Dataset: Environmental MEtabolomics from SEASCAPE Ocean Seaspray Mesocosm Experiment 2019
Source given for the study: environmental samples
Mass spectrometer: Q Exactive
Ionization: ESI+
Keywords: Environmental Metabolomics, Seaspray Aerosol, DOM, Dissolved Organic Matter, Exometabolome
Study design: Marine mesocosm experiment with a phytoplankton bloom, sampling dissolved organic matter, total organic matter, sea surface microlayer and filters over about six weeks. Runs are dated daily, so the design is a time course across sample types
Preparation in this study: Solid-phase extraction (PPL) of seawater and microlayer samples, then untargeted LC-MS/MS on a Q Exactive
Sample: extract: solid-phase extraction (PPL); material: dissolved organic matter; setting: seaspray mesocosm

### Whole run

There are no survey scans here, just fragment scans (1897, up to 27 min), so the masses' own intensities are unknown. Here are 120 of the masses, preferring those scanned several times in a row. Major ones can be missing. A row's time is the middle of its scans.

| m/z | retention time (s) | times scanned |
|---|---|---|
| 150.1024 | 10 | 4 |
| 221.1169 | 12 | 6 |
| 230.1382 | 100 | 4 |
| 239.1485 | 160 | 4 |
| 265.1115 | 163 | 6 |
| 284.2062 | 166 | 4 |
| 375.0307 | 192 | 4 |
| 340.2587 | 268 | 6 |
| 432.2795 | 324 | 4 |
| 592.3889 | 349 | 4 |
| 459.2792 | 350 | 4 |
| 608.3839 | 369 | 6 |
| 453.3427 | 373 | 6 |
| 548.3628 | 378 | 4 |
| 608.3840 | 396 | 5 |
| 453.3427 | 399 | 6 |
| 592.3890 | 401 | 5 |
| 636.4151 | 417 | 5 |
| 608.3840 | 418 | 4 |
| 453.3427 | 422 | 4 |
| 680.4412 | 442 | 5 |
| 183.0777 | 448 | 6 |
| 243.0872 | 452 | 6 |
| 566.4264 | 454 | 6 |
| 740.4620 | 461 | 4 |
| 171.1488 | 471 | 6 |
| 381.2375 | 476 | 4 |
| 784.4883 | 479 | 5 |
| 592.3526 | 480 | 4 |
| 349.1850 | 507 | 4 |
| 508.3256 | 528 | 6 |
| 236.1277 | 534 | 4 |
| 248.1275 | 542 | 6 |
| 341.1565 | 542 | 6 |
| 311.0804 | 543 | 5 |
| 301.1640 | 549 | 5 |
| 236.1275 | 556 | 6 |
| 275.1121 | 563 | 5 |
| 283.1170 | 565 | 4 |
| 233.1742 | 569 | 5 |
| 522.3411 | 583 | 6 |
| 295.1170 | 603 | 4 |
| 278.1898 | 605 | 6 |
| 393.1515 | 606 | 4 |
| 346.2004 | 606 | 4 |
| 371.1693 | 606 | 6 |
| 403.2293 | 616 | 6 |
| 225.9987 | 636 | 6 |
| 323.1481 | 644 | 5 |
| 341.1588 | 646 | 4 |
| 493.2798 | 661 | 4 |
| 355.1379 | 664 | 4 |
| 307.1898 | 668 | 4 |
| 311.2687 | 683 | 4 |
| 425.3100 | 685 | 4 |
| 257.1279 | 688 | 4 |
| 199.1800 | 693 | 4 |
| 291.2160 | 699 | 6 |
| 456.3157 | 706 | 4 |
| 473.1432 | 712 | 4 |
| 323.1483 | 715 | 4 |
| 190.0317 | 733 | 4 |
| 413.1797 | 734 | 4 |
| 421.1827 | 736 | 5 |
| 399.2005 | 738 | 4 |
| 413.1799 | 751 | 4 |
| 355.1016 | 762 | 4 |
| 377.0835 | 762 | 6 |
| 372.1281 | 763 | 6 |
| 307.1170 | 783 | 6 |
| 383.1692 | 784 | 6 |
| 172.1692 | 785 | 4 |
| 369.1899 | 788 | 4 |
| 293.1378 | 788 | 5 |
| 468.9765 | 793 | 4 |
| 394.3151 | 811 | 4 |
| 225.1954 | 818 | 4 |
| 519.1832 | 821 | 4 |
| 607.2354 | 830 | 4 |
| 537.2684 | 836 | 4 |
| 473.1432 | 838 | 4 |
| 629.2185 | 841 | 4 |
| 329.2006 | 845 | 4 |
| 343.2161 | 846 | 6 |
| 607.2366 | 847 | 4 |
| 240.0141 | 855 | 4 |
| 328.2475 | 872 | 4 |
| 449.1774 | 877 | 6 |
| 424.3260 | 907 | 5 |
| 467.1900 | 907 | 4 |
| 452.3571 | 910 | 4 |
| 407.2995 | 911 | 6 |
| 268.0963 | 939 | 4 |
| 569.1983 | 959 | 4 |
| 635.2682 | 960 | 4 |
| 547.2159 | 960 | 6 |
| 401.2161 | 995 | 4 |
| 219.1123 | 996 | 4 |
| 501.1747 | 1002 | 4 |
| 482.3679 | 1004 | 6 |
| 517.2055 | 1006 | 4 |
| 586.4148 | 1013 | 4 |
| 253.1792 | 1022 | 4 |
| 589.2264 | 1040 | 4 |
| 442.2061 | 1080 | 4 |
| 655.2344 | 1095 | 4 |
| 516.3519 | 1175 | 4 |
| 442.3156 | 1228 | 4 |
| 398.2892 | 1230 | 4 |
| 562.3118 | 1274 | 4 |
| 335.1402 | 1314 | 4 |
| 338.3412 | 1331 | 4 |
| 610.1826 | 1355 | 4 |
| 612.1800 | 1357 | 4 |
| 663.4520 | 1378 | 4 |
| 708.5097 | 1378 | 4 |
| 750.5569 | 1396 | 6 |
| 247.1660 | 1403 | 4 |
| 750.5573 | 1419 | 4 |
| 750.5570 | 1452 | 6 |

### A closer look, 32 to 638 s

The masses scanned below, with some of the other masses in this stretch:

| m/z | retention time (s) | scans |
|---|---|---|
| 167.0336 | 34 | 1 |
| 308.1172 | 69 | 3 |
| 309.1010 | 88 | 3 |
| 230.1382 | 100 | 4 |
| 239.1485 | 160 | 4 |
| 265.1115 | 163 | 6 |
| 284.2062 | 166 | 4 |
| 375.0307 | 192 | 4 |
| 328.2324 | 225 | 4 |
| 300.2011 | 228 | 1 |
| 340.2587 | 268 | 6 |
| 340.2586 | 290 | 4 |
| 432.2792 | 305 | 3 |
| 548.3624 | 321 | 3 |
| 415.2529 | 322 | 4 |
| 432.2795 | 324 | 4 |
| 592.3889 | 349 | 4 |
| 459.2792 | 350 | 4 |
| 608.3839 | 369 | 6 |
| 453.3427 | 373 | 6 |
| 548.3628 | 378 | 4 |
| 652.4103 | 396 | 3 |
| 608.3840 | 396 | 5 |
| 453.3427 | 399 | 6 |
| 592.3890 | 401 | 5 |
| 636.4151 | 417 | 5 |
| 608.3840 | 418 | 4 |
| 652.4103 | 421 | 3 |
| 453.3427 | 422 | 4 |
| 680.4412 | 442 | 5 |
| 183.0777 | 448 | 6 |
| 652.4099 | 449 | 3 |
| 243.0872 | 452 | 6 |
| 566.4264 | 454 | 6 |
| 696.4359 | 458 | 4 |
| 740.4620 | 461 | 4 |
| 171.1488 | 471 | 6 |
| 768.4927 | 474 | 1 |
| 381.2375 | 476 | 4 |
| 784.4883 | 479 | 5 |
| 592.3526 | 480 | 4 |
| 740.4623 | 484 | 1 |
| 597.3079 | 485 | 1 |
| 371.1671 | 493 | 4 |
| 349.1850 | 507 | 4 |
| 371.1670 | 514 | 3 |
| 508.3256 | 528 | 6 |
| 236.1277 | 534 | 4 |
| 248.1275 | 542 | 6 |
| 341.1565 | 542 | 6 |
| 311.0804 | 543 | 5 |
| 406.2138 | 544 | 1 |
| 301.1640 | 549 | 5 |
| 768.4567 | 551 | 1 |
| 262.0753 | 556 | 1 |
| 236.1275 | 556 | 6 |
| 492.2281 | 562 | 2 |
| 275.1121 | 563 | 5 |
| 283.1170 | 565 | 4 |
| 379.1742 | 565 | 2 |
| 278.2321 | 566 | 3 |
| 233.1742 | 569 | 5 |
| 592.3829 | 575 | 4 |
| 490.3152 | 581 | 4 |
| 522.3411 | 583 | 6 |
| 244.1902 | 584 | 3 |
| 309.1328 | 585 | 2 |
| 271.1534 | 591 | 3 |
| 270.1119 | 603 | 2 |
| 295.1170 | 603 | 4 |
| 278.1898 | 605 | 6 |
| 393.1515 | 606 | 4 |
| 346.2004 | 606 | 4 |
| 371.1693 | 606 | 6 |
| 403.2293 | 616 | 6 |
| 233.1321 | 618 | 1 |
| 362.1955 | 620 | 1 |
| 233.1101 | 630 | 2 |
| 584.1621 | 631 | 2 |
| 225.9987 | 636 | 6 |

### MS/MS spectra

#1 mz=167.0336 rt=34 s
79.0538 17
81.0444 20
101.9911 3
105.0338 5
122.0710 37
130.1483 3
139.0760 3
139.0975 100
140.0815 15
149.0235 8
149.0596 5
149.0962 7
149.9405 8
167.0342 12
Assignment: The ion is C8H7O4+.

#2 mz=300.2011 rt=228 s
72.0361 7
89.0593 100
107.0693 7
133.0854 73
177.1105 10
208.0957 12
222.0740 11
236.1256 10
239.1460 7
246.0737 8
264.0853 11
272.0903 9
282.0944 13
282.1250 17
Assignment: The ion is C12H30NO7+. Another ion of the same compound would help confirm this.
Peak assignments: m/z 133.0854 C6H13O3+; m/z 107.0693 C4H11O3+; m/z 89.0593 C4H9O2+

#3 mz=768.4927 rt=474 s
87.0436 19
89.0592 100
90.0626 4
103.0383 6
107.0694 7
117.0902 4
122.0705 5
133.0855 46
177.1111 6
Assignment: Likely formula C34H70O17 ([M+NH4]+, ion C34H74NO17+).
Peak assignments: m/z 177.1111 C8H17O4+; m/z 133.0855 C6H13O3+; m/z 107.0694 C4H11O3+; m/z 103.0383 C4H7O3+; m/z 89.0592 C4H9O2+; m/z 87.0436 C4H7O2+
Candidates for C34H70O17 [M+NH4]+, with the chance of each: CCOCCOCCOCCOCCOCCOCCOCCOCCOCCOCCOCCOCCOCCOCCOCCOCCO (in silico): 0.14; none of these: 0.86

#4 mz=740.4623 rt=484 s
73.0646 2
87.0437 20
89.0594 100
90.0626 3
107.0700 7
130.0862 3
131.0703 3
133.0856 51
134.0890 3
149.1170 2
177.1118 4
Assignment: Likely HO-PEG16-OH, OCCOCCOCCOCCOCCOCCOCCOCCOCCOCCOCCOCCOCCOCCOCCOCCO (C32H66O17, [M+NH4]+).
Peak assignments: m/z 177.1118 C8H17O4+; m/z 133.0856 C6H13O3+; m/z 107.0700 C4H11O3+; m/z 89.0594 C4H9O2+; m/z 87.0437 C4H7O2+
Candidates for C32H66O17 [M+NH4]+, with the chance of each: HO-PEG16-OH, OCCOCCOCCOCCOCCOCCOCCOCCOCCOCCOCCOCCOCCOCCOCCOCCO: 0.84; none of these: 0.16

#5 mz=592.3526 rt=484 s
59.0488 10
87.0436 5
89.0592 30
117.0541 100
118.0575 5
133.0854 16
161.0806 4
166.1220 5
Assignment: Likely COC(=O)COCCOCCOCCOCCOCCOCCOCCOCCOCCOCCOCCO (C25H50O14, [M+NH4]+).
Peak assignments: m/z 166.1220 C10H16NO+; m/z 161.0806 C7H13O4+; m/z 133.0854 C6H13O3+; m/z 117.0541 C5H9O3+; m/z 89.0592 C4H9O2+; m/z 87.0436 C4H7O2+; m/z 59.0488 C3H7O+
Candidates for C25H50O14 [M+NH4]+, with the chance of each: COC(=O)COCCOCCOCCOCCOCCOCCOCCOCCOCCOCCOCCO: 0.73; none of these: 0.27

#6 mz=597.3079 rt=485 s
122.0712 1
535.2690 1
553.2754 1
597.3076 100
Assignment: Elutes with scan 5, and together they fit one molecule, C25H50O14, as [M+NH4]+ there and [M+Na]+ here. So this ion is probably C25H50NaO14+.

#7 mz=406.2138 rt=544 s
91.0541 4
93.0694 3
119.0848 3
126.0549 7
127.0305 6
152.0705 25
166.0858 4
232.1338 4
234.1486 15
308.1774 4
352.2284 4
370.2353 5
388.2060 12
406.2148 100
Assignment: Small ions: 152.0705 C8H10NO2+, 126.0549 C6H8NO2+, 119.0848 C9H11+, 93.0694 C7H9+, 91.0541 C7H7+. Formula: undetermined. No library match.

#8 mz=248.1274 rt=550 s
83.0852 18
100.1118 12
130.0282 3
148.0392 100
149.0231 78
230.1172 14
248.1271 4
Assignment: Likely 2-(cyclohexylcarbamoyl)benzoic acid, O=C(O)c1ccccc1C(=O)NC1CCCCC1 (C14H17NO3, [M+H]+).
Peak assignments: m/z 248.1271 C14H18NO3+ (precursor); m/z 230.1172 C14H16NO2+ loss of H2O; m/z 149.0231 C8H5O3+ loss of C6H13N; m/z 148.0392 C8H6NO2+; m/z 100.1118 C6H14N+; m/z 83.0852 C6H11+
Candidates for C14H17NO3 [M+H]+, with the chance of each: 2-(cyclohexylcarbamoyl)benzoic acid, O=C(O)c1ccccc1C(=O)NC1CCCCC1: 0.76; none of these: 0.24

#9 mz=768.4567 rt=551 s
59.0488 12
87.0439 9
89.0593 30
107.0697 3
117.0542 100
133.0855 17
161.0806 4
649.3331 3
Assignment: [M+NH4]+ of C33H66O18; best candidate, uncertain: COC(=O)COCCOCCOCCOCCOCCOCCOCCOCCOCCOCCOCCOCCOCCOCCOCCO. Likely class: Carboxylic acids and derivatives.
Peak assignments: m/z 133.0855 C6H13O3+; m/z 117.0542 C5H9O3+; m/z 89.0593 C4H9O2+; m/z 87.0439 C4H7O2+; m/z 59.0488 C3H7O+
Candidates for C33H66O18 [M+NH4]+, with the chance of each: COC(=O)COCCOCCOCCOCCOCCOCCOCCOCCOCCOCCOCCOCCOCCOCCOCCO: 0.52; O=C(O)CCOCCOCCOCCOCCOCCOCCOCCOCCOCCOCCOCCOCCOCCOCCOCCO: 0.09; none of these: 0.39

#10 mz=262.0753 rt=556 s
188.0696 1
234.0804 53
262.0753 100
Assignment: Tentative composition C11H12N5OS+.
Peak assignments: m/z 262.0753 C11H12N5OS+ (precursor); m/z 234.0804 C10H12N5S+ loss of CO

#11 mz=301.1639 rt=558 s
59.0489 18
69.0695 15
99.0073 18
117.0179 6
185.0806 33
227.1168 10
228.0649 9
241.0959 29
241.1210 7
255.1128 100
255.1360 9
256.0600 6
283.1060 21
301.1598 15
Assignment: Tentative composition C15H25O6+. A better scan would help confirm this. Some main peaks are unassigned, so the spectrum may be mixed.

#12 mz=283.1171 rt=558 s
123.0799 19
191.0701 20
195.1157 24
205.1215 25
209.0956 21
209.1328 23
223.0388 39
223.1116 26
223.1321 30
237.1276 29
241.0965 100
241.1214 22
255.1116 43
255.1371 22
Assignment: Reads as calcium adduct ion (CaC9H22N3O3Na+).

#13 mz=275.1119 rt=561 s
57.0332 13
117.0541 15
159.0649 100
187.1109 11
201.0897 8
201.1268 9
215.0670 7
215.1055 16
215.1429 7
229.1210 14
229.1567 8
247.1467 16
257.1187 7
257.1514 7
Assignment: Tentative composition C12H19O7+.
Peak assignments: m/z 159.0649 C7H11O4+; m/z 117.0541 C5H9O3+; m/z 57.0332 C3H5O+
Candidates for C12H18O7 [M+H]+, with the chance of each: 2,3-diacetyloxypropyl 4-oxopentanoate, CC(=O)CCC(=O)OCC(COC(C)=O)OC(C)=O: 0.09; CC(=O)CCC(=O)OC(COC(C)=O)COC(C)=O (in silico): 0.08; none of these: 0.83

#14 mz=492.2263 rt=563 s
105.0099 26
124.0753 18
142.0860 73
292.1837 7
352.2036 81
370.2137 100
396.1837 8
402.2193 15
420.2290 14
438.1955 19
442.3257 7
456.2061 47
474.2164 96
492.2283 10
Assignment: Losses from the precursor: H2O to 474.2164, 2 H2O to 456.2061, 3 H2O to 438.1955. Small ions: 142.0860 C7H12NO2+, 124.0753 C7H10NO+. Formula: undetermined. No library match.

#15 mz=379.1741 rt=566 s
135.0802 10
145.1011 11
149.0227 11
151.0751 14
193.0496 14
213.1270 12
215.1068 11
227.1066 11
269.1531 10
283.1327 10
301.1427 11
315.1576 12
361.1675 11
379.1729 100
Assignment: Likely formula C20H26O7 ([M+H]+, ion C20H27O7+).
Peak assignments: m/z 379.1729 C20H27O7+ (precursor); m/z 315.1576 C19H23O4+ loss of CH2O2 + H2O; m/z 301.1427 C18H21O4+ loss of C2H6O3; m/z 283.1327 C18H19O3+; m/z 269.1531 C18H21O2+; m/z 227.1066 C15H15O2+; m/z 215.1068 C14H15O2+; m/z 213.1270 C15H17O+; m/z 193.0496 C10H9O4+; m/z 151.0751 C9H11O2+; m/z 149.0227 C8H5O3+; m/z 145.1011 C11H13+; m/z 135.0802 C9H11O+

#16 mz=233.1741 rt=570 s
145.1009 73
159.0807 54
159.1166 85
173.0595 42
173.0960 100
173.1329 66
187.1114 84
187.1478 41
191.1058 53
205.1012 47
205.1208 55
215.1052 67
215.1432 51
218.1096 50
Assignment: Formula: undetermined. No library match.

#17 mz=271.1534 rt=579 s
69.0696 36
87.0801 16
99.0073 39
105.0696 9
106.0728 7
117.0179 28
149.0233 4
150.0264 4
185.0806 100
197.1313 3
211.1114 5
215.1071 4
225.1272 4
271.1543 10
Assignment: Tentative composition C14H23O5+.
Peak assignments: m/z 271.1543 C14H23O5+ (precursor); m/z 185.0806 C9H13O4+ loss of C5H10O; m/z 149.0233 C8H5O3+; m/z 117.0179 C4H5O4+; m/z 105.0696 C8H9+; m/z 99.0073 C4H3O3+; m/z 87.0801 C5H11O+; m/z 69.0696 C5H9+

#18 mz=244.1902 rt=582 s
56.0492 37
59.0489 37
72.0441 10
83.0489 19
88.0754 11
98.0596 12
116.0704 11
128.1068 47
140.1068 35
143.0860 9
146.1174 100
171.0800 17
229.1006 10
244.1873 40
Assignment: [M+H]+ of C13H25NO3; best candidate, uncertain: CC(C)(O)CON1C(C)(C)CC(=O)CC1(C)C.
Peak assignments: m/z 244.1873 C13H26NO3+ (precursor); m/z 146.1174 C7H16NO2+ loss of C6H10O; m/z 140.1068 C8H14NO+; m/z 128.1068 C7H14NO+; m/z 116.0704 C5H10NO2+; m/z 98.0596 C5H8NO+; m/z 88.0754 C4H10NO+; m/z 83.0489 C5H7O+; m/z 72.0441 C3H6NO+; m/z 59.0489 C3H7O+; m/z 56.0492 C3H6N+
Candidates for C13H25NO3 [M+H]+, with the chance of each: CC(C)(O)CON1C(C)(C)CC(=O)CC1(C)C: 0.62; CC(C)(O)CON1CCC(=O)C(C)(C)C1(C)C: 0.07; none of these: 0.31

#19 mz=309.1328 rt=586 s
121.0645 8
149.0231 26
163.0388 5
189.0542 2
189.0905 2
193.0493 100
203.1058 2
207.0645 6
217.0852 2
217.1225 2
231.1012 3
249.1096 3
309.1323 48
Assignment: The ion is C16H21O6+.
Peak assignments: m/z 309.1323 C16H21O6+ (precursor); m/z 207.0645 C11H11O4+; m/z 193.0493 C10H9O4+; m/z 163.0388 C9H7O3+; m/z 149.0231 C8H5O3+; m/z 121.0645 C8H9O+

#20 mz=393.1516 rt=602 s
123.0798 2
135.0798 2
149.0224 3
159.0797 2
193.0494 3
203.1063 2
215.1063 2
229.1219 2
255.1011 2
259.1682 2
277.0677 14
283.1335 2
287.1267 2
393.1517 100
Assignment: Tentative composition C18H26NaO8+.
Peak assignments: m/z 393.1517 C18H26NaO8+ (precursor); m/z 287.1267 C17H19O4+; m/z 277.0677 C12H14NaO6+; m/z 255.1011 C16H15O3+; m/z 229.1219 C15H17O2+; m/z 215.1063 C14H15O2+; m/z 203.1063 C13H15O2+; m/z 193.0494 C10H9O4+; m/z 159.0797 C11H11O+; m/z 149.0224 C8H5O3+; m/z 135.0798 C9H11O+; m/z 123.0798 C8H11O+

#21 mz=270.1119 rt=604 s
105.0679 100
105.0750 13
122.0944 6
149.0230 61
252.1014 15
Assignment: Tentative composition C16H16NO3+. Another ion of the same compound would help confirm this. Some main peaks are unassigned, so the spectrum may be mixed.

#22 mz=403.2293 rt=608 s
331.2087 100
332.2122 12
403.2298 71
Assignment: Likely formula C18H36O8 ([M+Na]+, ion C18H36NaO8+).
Peak assignments: m/z 403.2298 C18H36NaO8+ (precursor); m/z 331.2087 C15H32NaO6+ loss of C3H4O2

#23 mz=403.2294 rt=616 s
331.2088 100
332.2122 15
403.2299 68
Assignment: Likely formula C18H36O8 ([M+Na]+, ion C18H36NaO8+).
Peak assignments: m/z 403.2299 C18H36NaO8+ (precursor); m/z 331.2088 C15H32NaO6+ loss of C3H4O2

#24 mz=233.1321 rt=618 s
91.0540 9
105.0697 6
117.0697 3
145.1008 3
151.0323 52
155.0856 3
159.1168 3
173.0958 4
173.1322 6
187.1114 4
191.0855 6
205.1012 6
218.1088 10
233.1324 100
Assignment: Tentative composition C18H17+.

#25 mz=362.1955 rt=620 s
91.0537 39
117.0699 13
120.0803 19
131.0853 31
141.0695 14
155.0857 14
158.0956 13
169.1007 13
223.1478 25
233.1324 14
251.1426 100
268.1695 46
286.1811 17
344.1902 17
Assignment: The ion is C20H28NO5+.
Peak assignments: m/z 268.1695 C18H22NO+ loss of C2H6O4; m/z 251.1426 C18H19O+; m/z 233.1324 C18H17+; m/z 223.1478 C17H19+; m/z 169.1007 C13H13+; m/z 158.0956 C11H12N+; m/z 155.0857 C12H11+; m/z 141.0695 C11H9+; m/z 131.0853 C10H11+; m/z 120.0803 C8H10N+; m/z 117.0699 C9H9+; m/z 91.0537 C7H7+

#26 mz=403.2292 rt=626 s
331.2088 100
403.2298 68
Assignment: Tentative composition C18H36NaO8+.
Peak assignments: m/z 403.2298 C18H36NaO8+ (precursor); m/z 331.2088 C15H32NaO6+ loss of C3H4O2

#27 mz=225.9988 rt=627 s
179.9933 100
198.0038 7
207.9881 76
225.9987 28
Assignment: Likely 2-(1,3-benzothiazol-2-ylsulfanyl)acetic acid, O=C(O)CSc1nc2ccccc2s1 (C9H7NO2S2, [M+H]+).
Peak assignments: m/z 225.9987 C9H8NO2S2+ (precursor); m/z 207.9881 C9H6NOS2+ loss of H2O; m/z 198.0038 C8H8NOS2+ loss of CO; m/z 179.9933 C8H6NS2+ loss of CH2O2
Candidates for C9H7NO2S2 [M+H]+, with the chance of each: 2-(1,3-benzothiazol-2-ylsulfanyl)acetic acid, O=C(O)CSc1nc2ccccc2s1: 0.79; none of these: 0.21

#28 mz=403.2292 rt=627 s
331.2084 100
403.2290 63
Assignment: Tentative composition C18H36NaO8+.
Peak assignments: m/z 403.2290 C18H36NaO8+ (precursor); m/z 331.2084 C15H32NaO6+ loss of C3H4O2

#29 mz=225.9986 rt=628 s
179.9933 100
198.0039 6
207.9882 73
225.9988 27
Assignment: Likely 2-(1,3-benzothiazol-2-ylsulfanyl)acetic acid, O=C(O)CSc1nc2ccccc2s1 (C9H7NO2S2, [M+H]+). Likely class: Benzothiazoles.
Peak assignments: m/z 225.9988 C9H8NO2S2+ (precursor); m/z 207.9882 C9H6NOS2+ loss of H2O; m/z 198.0039 C8H8NOS2+ loss of CO; m/z 179.9933 C8H6NS2+ loss of CH2O2
Candidates for C9H7NO2S2 [M+H]+, with the chance of each: 2-(1,3-benzothiazol-2-ylsulfanyl)acetic acid, O=C(O)CSc1nc2ccccc2s1: 0.79; none of these: 0.21

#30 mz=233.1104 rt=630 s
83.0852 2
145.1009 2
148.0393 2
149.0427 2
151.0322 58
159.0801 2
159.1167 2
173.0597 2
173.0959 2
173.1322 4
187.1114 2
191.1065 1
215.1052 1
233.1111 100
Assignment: Tentatively N-Cyclohexyl-1,3-benzothiazol-2-amine, c1ccc2sc(NC3CCCCC3)nc2c1 or a related isomer (C13H16N2S, [M+H]+). A better scan would help confirm this.
Peak assignments: m/z 233.1111 C13H17N2S+ (precursor); m/z 173.1322 C13H17+ loss of N2S; m/z 151.0322 C7H7N2S+ loss of C6H10
Candidates for C13H16N2S [M+H]+, with the chance of each: N-Cyclohexyl-1,3-benzothiazol-2-amine, c1ccc2sc(NC3CCCCC3)nc2c1: 0.31; 3-cyclohexyl-1H-benzimidazole-2-thione, S=c1[nH]c2ccccc2n1C1CCCCC1: 0.03; none of these: 0.66

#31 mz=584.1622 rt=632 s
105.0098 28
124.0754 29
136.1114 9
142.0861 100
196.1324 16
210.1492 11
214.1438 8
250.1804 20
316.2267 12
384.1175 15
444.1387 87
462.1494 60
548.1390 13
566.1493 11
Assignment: Small ions: 142.0861 C7H12NO2+, 136.1114 C9H14N+, 124.0754 C7H10NO+. Formula: undetermined. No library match.

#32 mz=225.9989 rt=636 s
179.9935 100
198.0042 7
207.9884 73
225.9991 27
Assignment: Likely 2-(1,3-benzothiazol-2-ylsulfanyl)acetic acid, O=C(O)CSc1nc2ccccc2s1 (C9H7NO2S2, [M+H]+).
Peak assignments: m/z 225.9991 C9H8NO2S2+ (precursor); m/z 207.9884 C9H6NOS2+ loss of H2O; m/z 198.0042 C8H8NOS2+ loss of CO; m/z 179.9935 C8H6NS2+ loss of CH2O2
Candidates for C9H7NO2S2 [M+H]+, with the chance of each: 2-(1,3-benzothiazol-2-ylsulfanyl)acetic acid, O=C(O)CSc1nc2ccccc2s1: 0.79; none of these: 0.21

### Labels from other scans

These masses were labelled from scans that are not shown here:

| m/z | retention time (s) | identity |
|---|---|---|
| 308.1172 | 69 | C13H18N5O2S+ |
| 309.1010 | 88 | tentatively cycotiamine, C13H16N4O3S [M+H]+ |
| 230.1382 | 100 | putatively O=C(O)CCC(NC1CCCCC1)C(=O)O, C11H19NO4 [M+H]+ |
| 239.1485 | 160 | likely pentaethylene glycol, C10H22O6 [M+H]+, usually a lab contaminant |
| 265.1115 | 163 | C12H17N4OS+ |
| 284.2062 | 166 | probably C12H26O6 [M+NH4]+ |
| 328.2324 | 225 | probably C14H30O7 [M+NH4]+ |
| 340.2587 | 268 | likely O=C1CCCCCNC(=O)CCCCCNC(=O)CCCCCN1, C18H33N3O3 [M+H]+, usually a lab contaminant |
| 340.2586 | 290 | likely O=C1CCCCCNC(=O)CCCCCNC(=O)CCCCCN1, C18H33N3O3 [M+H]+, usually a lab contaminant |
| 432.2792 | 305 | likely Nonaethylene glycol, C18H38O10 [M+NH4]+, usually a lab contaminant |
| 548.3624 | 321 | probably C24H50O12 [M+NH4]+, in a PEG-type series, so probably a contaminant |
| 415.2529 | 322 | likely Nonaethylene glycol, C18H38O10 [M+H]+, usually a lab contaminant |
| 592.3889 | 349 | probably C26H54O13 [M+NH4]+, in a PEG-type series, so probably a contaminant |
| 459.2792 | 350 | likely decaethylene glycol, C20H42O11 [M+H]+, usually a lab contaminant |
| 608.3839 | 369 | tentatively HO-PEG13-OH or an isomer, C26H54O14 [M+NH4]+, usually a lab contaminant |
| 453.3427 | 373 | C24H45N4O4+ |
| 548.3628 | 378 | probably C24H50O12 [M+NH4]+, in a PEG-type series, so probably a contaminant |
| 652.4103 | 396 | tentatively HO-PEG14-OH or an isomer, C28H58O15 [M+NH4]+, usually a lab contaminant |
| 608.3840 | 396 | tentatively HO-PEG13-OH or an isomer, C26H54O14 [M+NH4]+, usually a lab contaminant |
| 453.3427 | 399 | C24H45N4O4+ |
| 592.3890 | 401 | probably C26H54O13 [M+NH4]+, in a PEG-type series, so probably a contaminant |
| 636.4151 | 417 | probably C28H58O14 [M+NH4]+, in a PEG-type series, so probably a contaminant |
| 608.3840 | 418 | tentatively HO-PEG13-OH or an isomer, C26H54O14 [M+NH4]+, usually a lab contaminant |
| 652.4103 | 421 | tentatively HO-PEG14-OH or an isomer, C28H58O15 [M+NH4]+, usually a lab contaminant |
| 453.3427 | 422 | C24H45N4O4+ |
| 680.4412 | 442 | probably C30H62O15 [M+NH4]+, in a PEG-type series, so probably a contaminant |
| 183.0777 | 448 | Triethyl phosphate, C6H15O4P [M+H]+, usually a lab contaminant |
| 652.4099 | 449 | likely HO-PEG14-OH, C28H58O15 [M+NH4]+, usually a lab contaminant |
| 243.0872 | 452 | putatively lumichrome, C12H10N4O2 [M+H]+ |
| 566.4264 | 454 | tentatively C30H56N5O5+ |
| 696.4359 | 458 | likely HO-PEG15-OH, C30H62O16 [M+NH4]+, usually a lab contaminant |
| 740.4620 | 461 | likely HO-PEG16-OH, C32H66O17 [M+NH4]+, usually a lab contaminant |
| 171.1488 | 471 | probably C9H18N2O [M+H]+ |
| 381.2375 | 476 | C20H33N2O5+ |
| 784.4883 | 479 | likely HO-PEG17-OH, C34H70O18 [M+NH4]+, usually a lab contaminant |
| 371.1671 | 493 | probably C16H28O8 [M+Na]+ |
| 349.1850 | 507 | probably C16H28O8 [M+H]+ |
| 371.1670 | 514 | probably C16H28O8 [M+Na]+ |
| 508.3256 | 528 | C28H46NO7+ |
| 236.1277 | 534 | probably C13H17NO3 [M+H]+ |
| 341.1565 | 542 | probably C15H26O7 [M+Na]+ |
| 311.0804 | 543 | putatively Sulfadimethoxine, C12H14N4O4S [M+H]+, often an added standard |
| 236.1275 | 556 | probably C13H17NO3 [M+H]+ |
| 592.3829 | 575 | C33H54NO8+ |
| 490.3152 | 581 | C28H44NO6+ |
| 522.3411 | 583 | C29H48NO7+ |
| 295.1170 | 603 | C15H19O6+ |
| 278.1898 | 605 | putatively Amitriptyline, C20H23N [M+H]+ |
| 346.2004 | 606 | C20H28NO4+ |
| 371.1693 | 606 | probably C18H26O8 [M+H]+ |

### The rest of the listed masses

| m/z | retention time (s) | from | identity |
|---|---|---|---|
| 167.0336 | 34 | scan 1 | probably C8H7O4+ |
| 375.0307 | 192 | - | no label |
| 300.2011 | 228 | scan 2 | probably C12H30NO7+ |
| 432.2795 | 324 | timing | probably [M+NH4]+ of the molecule that gives 415.2529 (likely Nonaethylene glycol), usually a lab contaminant |
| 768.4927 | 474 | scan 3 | probably C34H70O17 [M+NH4]+, in a PEG-type series, so probably a contaminant |
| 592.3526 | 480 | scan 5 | likely COC(=O)COCCOCCOCCOCCOCCOCCOCCOCCOCCOCCOCCO, C25H50O14 [M+NH4]+, usually a lab contaminant |
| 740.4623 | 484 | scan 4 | likely HO-PEG16-OH, C32H66O17 [M+NH4]+, usually a lab contaminant |
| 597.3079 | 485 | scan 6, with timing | probably [M+Na]+ of the molecule that gives 592.3526 (likely COC(=O)COCCOCCOCCOCCOCCOCCOCCOCCOCCOCCOCCO), usually a lab contaminant |
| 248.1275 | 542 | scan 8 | likely 2-(cyclohexylcarbamoyl)benzoic acid, C14H17NO3 [M+H]+ |
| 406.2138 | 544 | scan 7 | no label |
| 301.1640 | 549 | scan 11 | tentatively C15H25O6+ (the spectrum may be mixed) |
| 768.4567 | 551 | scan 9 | tentatively COC(=O)COCCOCCOCCOCCOCCOCCOCCOCCOCCOCCOCCOCCOCCOCCOCCO, C33H66O18 [M+NH4]+, usually a lab contaminant |
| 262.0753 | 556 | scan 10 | tentatively C11H12N5OS+ |
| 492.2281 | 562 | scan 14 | no label |
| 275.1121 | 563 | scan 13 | tentatively C12H19O7+ |
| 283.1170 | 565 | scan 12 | probably a calcium adduct ion |
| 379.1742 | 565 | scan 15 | probably C20H26O7 [M+H]+ |
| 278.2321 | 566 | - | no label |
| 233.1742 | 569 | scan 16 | no label |
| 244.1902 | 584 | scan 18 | tentatively CC(C)(O)CON1C(C)(C)CC(=O)CC1(C)C, C13H25NO3 [M+H]+, usually a lab contaminant |
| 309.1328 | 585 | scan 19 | C16H21O6+ |
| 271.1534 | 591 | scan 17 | tentatively C14H23O5+ |
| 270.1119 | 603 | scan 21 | tentatively C16H16NO3+ (the spectrum may be mixed) |
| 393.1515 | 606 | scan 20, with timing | probably [M+Na]+ of the molecule that gives 371.1693 (C18H26O8) |
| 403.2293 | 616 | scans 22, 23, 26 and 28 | probably C18H36O8 [M+Na]+ |
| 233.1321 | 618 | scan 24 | tentatively C18H17+ |
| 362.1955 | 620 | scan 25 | C20H28NO5+ |
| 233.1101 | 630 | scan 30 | tentatively N-Cyclohexyl-1,3-benzothiazol-2-amine or an isomer, C13H16N2S [M+H]+, usually a lab contaminant |
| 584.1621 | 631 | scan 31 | no label |
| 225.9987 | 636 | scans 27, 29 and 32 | likely 2-(1,3-benzothiazol-2-ylsulfanyl)acetic acid, C9H7NO2S2 [M+H]+, usually a lab contaminant |

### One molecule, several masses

- At 322 s, 2 masses probably come from one molecule, likely Nonaethylene glycol (C18H38O10), usually a lab contaminant: 415.2529 [M+H]+ and 432.2795 [M+NH4]+.
- At 480 s, 2 masses probably come from one molecule, likely COC(=O)COCCOCCOCCOCCOCCOCCOCCOCCOCCOCCOCCO (C25H50O14), usually a lab contaminant: 592.3526 [M+NH4]+ and 597.3079 [M+Na]+.
- At 606 s, 2 masses probably come from one molecule, C18H26O8: 371.1693 [M+H]+ and 393.1515 [M+Na]+.